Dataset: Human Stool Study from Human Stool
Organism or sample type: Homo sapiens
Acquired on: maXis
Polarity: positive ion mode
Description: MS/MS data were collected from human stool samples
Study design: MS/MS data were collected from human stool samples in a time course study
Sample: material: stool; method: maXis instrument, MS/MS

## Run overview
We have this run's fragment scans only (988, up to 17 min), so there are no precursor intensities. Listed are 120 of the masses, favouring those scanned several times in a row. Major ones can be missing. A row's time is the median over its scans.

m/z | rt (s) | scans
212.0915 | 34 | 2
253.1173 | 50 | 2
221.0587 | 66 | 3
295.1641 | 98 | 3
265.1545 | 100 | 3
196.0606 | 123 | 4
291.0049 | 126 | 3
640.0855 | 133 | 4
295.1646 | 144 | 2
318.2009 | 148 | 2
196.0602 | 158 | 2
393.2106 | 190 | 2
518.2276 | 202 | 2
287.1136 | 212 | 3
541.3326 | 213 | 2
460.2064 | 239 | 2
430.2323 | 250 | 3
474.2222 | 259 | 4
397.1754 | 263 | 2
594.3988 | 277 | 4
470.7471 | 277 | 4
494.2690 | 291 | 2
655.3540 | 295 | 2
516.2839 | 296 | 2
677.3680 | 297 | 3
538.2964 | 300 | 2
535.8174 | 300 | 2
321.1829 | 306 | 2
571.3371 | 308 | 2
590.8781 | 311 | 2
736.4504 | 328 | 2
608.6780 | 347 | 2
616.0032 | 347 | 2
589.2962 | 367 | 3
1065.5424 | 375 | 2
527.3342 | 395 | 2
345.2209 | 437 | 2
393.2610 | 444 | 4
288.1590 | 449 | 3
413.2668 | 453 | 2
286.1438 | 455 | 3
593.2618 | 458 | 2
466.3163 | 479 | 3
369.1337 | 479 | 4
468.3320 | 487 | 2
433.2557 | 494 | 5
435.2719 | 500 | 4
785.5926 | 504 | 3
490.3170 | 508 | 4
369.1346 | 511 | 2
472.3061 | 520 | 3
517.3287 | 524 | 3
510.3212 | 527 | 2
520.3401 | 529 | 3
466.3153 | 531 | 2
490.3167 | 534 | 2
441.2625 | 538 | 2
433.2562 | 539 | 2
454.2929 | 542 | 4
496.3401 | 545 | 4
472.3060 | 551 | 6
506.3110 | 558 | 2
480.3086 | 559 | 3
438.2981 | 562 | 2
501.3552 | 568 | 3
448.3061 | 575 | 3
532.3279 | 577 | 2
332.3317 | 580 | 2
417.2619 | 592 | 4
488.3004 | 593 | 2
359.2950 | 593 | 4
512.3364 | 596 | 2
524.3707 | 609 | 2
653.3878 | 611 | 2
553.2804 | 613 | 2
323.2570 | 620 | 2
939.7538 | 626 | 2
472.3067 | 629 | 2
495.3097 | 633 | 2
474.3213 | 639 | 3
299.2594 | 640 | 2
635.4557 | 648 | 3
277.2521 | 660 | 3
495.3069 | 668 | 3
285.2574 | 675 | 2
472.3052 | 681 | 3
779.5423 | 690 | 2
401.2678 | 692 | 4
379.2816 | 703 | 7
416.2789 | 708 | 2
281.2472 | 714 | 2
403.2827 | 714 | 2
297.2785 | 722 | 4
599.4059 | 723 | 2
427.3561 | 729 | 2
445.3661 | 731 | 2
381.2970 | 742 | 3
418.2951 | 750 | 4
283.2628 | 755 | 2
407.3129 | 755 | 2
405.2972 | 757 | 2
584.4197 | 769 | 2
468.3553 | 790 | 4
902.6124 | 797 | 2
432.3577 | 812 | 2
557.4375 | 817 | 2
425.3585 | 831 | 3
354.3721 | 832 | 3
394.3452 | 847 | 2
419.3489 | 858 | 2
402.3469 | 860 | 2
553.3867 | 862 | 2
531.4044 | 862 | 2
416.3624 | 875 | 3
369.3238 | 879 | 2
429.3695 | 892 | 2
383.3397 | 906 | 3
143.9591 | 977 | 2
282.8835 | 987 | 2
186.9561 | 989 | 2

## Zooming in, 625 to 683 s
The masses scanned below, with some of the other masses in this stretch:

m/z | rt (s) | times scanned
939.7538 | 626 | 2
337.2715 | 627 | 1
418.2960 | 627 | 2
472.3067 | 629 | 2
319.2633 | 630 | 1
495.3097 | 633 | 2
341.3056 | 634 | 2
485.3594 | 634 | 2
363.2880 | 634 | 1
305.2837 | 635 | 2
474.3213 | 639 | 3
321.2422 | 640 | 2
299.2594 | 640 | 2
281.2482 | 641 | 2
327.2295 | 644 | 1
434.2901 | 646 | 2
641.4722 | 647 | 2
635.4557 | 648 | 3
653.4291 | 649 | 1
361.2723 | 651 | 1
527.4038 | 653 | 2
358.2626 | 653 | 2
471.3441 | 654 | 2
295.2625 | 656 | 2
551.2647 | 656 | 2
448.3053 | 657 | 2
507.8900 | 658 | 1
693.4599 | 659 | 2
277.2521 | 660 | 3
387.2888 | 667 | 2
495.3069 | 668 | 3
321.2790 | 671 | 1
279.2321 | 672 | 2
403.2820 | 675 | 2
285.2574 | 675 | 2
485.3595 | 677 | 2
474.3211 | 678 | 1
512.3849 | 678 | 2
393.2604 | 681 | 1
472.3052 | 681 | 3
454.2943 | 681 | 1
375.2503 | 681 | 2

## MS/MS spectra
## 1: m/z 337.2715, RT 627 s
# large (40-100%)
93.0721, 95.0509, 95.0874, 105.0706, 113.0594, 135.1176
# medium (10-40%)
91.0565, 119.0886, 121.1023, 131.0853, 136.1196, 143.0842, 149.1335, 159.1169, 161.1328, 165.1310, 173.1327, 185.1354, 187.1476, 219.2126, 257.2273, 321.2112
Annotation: Best ion formula, uncertain: C21H37O3+. A better scan would help confirm this.

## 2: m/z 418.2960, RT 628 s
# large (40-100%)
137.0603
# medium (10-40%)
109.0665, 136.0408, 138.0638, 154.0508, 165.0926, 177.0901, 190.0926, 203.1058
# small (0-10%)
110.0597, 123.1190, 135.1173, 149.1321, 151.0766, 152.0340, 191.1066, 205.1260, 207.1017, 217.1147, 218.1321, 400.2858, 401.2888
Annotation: Tentatively the lipid FA 18:1 amide of 5-aminosalicylic acid (C25H39NO4, [M+H]+). A better scan would help confirm this.
Fragment ions: 110.0597 C6H8NO+ | 135.1173 C10H15+ | 137.0603 C8H9O2+ | 149.1321 C11H17+ | 151.0766 C9H11O2+ | 152.0340 C7H6NO3+ | 154.0508 C7H8NO3+ | 177.0901 C11H13O2+ | 191.1066 C12H15O2+ | 203.1058 C13H15O2+ | 207.1017 C12H15O3+ | 400.2858 C25H38NO3+ (H2O lost)

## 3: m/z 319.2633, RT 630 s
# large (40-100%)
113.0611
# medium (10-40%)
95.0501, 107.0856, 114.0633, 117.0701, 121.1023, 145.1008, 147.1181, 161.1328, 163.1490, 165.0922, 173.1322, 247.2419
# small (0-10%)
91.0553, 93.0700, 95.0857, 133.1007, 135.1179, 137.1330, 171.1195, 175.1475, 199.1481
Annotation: Ion formula C21H35O2+; adduct and structure open.
Chance of each structure for C21H34O2 [M+H]+: 0.10 3alpha-hydroxy-5alpha-pregnan-20-one, CC(=O)C1CCC2C3CCC4CC(O)CCC4(C)C3CCC12C | 0.90 other
Fragment ions: 91.0553 C7H7+ | 93.0700 C7H9+ | 95.0501 C6H7O+ | 95.0857 C7H11+ | 107.0856 C8H11+ | 117.0701 C9H9+ | 121.1023 C9H13+ (C12H22O2 lost) | 133.1007 C10H13+ (C11H22O2 lost) | 135.1179 C10H15+ (C11H20O2 lost) | 137.1330 C10H17+ (C11H18O2 lost) | 145.1008 C11H13+ (C10H22O2 lost) | 161.1328 C12H17+ (C9H18O2 lost) | 163.1490 C12H19+ (C9H16O2 lost) | 165.0922 C10H13O2+ (C11H22 lost) | 173.1322 C13H17+ (C8H18O2 lost) | 175.1475 C13H19+ (C8H16O2 lost) | 247.2419 C18H31+ (C3H4O2 lost)

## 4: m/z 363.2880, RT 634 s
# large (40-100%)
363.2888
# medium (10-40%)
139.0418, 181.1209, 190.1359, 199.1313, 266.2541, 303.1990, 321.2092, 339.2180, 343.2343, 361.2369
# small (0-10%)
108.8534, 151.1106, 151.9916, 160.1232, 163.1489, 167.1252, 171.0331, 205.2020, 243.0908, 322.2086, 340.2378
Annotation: Best ion formula, uncertain: C21H40NaO3+. Another ion of the same compound would help confirm this.

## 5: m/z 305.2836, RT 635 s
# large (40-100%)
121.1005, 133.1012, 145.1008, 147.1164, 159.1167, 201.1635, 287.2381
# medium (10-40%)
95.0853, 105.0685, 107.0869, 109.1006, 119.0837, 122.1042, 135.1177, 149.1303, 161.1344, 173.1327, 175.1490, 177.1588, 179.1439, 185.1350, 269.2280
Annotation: Best ion formula, uncertain: C21H37O+. Another ion of the same compound would help confirm this.

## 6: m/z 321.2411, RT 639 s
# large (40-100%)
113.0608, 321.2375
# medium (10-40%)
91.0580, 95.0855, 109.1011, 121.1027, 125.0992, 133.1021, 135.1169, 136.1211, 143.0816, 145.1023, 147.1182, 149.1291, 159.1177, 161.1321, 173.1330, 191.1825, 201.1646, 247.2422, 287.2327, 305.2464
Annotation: Losses from the precursor: C2H2O3 to 247.2422. By mass alone: 173.1330 C13H17+, 161.1321 C12H17+, 159.1177 C12H15+, 145.1023 C11H13+, 135.1169 C10H15+, 133.1021 C10H13+, 113.0608 C6H9O2+, 109.1011 C8H13+, 95.0855 C7H11+.

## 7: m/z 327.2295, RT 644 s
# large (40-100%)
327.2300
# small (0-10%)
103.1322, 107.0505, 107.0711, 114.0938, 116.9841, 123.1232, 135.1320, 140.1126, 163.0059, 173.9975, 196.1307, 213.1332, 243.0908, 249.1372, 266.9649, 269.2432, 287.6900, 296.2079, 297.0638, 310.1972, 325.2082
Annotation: Ion formula C20H32NaO2+; adduct and structure open. Another ion of the same compound would help confirm this.

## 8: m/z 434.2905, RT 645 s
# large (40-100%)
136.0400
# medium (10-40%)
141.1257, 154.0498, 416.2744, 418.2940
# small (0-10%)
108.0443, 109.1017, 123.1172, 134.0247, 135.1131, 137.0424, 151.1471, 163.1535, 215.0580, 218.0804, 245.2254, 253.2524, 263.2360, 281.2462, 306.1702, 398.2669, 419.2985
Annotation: Ion C25H40NO5+, likely [M+H]+ of C25H39NO5; structure open. Likely class: Benzene and substituted derivatives.
Fragment ions: 108.0443 C6H6NO+ | 109.1017 C8H13+ | 123.1172 C9H15+ | 134.0247 C7H4NO2+ | 136.0400 C7H6NO2+ | 151.1471 C11H19+ | 154.0498 C7H8NO3+ | 218.0804 C12H12NO3+ | 245.2254 C18H29+ (C7H11NO5 lost) | 253.2524 C17H33O+ (C8H7NO4 lost) | 263.2360 C18H31O+ (C7H9NO4 lost) | 281.2462 C18H33O2+ (C7H7NO3 lost) | 306.1702 C17H24NO4+ (C8H16O lost) | 398.2669 C25H36NO3+ (2 H2O lost)

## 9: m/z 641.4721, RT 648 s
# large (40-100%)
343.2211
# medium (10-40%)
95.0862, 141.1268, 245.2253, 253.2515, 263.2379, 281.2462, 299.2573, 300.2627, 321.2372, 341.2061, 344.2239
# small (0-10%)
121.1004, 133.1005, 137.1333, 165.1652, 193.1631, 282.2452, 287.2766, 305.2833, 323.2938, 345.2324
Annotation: By mass alone: 137.1333 C10H17+, 95.0862 C7H11+.

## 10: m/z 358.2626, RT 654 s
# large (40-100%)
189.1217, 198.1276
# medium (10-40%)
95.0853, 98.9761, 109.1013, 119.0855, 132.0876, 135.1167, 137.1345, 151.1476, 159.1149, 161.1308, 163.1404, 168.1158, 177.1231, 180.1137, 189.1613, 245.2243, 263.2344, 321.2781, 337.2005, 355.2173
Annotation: By mass alone: 135.1167 C10H15+, 119.0855 C9H11+, 109.1013 C8H13+, 95.0853 C7H11+.

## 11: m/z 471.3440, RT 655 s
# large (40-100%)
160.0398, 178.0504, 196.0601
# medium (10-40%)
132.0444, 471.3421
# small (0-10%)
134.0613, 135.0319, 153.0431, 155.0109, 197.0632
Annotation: Best ion formula, uncertain: C30H47O4+. A better scan would help confirm this. Much of the strong signal is not assigned to this ion.

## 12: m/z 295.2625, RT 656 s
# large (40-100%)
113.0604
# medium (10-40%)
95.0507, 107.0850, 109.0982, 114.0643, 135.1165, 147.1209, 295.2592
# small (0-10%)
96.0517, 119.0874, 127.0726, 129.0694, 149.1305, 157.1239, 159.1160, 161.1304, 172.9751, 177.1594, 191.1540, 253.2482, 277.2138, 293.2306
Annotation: Best ion formula, uncertain: C19H35O2+.
Fragment ions: 107.0850 C8H11+ (C11H24O2 lost) | 113.0604 C6H9O2+ (C13H26 lost) | 135.1165 C10H15+ (C9H20O2 lost) | 159.1160 C12H15+

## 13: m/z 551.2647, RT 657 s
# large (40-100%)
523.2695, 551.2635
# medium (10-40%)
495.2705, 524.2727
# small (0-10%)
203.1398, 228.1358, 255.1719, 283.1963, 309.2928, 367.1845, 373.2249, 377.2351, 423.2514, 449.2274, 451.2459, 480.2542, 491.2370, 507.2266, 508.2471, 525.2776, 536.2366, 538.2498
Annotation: Losses from the precursor: CO to 523.2695.

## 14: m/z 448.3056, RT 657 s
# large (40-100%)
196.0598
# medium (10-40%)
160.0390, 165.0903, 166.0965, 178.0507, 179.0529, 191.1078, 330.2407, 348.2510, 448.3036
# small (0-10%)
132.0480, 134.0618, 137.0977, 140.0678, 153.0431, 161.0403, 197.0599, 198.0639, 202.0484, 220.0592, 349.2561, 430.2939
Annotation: Ion formula C26H42NO5+; adduct and structure open.
Fragment ions: 160.0390 C9H6NO2+ | 165.0903 C10H13O2+ | 178.0507 C9H8NO3+ | 191.1078 C12H15O2+ | 196.0598 C9H10NO4+ | 197.0599 C13H9O2+ | 202.0484 C11H8NO3+ | 220.0592 C11H10NO4+ | 348.2510 C21H34NO3+ (C5H8O2 lost) | 430.2939 C26H40NO4+ (H2O lost) | 448.3036 precursor

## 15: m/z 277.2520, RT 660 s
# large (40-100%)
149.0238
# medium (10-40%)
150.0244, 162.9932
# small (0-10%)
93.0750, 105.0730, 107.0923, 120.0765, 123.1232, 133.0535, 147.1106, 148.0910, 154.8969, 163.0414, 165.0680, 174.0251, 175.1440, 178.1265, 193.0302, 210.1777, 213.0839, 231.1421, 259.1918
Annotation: Best ion formula, uncertain: C19H33O+. Much of the strong signal is not assigned to this ion.

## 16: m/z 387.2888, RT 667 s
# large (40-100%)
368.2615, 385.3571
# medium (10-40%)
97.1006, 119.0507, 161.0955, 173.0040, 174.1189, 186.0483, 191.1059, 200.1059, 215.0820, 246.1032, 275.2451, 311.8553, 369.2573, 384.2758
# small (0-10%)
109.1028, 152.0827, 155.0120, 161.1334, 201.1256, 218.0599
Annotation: Best ion formula, uncertain: C25H39O3+. Much of the strong signal is not assigned to this ion.

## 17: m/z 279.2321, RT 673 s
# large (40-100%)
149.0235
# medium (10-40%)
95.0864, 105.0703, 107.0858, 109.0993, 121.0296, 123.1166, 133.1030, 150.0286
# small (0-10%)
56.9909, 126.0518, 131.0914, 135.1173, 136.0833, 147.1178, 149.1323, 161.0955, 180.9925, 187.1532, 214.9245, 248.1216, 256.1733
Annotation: Best ion formula, uncertain: C18H31O2+. Much of the strong signal is not assigned to this ion.

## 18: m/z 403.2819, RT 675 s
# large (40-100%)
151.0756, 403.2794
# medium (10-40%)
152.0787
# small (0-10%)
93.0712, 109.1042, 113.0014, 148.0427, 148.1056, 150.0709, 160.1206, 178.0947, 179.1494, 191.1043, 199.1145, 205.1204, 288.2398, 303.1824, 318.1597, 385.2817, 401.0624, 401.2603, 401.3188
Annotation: Best ion formula, uncertain: C25H39O4+. A better scan would help confirm this.
Fragment ions: 151.0756 C9H11O2+

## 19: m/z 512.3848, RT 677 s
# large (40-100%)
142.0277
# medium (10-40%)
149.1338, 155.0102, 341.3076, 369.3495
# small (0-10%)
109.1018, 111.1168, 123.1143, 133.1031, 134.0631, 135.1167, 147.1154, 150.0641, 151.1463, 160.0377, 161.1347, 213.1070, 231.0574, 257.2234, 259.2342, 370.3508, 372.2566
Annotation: Best ion formula, uncertain: C29H55NO4P+.
Fragment ions: 109.1018 C8H13+ | 111.1168 C8H15+ | 135.1167 C10H15+ | 369.3495 C27H45+

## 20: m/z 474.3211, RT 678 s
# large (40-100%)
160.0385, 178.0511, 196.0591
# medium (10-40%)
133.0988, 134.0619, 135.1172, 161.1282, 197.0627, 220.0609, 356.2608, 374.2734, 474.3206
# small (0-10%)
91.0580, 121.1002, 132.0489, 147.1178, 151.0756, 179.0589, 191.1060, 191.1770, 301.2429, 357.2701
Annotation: By mass alone: 147.1178 C11H15+, 135.1172 C10H15+.

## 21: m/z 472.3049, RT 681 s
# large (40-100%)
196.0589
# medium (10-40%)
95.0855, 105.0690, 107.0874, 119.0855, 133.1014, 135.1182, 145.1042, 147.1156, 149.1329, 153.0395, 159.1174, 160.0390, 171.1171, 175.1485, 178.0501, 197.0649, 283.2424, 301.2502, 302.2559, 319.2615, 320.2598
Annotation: Best ion formula, uncertain: C28H42NO5+.
Fragment ions: 95.0855 C7H11+ | 105.0690 C8H9+ | 119.0855 C9H11+ | 133.1014 C10H13+ | 147.1156 C11H15+ | 149.1329 C11H17+ | 159.1174 C12H15+ | 160.0390 C9H6NO2+ | 171.1171 C13H15+ | 175.1485 C13H19+ | 178.0501 C9H8NO3+ | 196.0589 C9H10NO4+ | 283.2424 C21H31+ (C7H11NO5 lost) | 301.2502 C21H33O+ (C7H9NO4 lost) | 319.2615 C21H35O2+ (C7H7NO3 lost) | 320.2598 C20H34NO2+ (C8H8O3 lost)

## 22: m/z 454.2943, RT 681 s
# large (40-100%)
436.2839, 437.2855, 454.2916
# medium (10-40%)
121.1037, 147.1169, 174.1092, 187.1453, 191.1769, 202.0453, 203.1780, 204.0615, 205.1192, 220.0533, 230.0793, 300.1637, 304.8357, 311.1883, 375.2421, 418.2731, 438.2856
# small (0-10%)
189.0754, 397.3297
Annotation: Losses from the precursor: H2O to 436.2839, 2 H2O to 418.2731. By mass alone: 147.1169 C11H15+.

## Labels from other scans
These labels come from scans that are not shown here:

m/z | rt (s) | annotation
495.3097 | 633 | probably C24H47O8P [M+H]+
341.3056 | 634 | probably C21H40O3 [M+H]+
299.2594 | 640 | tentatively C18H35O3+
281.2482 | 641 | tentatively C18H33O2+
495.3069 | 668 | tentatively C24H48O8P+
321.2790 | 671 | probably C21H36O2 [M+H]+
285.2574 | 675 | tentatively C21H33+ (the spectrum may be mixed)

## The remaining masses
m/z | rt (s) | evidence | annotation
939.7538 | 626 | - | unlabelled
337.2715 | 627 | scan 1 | tentatively C21H37O3+
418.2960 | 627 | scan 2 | tentatively FA 18:1 amide of 5-aminosalicylic acid, C25H39NO4 [M+H]+
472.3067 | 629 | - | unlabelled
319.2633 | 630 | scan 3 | C21H35O2+
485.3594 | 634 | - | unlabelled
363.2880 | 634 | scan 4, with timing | probably [M+Na]+ of the molecule that gives 341.3056 (C21H40O3)
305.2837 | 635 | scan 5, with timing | probably [M+H-2H2O]+ of the molecule that gives 341.3056 (C21H40O3)
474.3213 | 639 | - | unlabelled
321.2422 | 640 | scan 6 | unlabelled
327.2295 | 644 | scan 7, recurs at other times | probably C20H32NaO2+ (perhaps background, or a peak's tail)
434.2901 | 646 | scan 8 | probably C25H39NO5 [M+H]+
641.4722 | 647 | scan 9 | unlabelled
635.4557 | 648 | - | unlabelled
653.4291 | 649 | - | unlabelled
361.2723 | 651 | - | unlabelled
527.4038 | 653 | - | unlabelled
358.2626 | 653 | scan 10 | unlabelled
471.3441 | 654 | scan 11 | tentatively C30H47O4+ (the spectrum may be mixed)
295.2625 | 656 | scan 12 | tentatively C19H35O2+
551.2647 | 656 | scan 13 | unlabelled
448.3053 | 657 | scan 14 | C26H42NO5+
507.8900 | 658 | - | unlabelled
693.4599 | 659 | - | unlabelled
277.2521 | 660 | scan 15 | tentatively C19H33O+ (the spectrum may be mixed)
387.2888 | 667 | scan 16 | tentatively C25H39O3+ (the spectrum may be mixed)
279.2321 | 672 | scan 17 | tentatively C18H31O2+ (the spectrum may be mixed)
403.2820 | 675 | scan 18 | tentatively C25H39O4+
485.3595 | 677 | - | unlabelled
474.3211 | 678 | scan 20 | unlabelled
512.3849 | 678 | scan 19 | tentatively C29H55NO4P+
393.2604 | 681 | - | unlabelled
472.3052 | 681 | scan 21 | tentatively C28H42NO5+
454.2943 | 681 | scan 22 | unlabelled
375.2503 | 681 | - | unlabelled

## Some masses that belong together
- At 634 s, 3 masses probably come from one molecule, C21H40O3: 341.3056 [M+H]+, 363.2880 [M+Na]+ and 305.2837 [M+H-2H2O]+.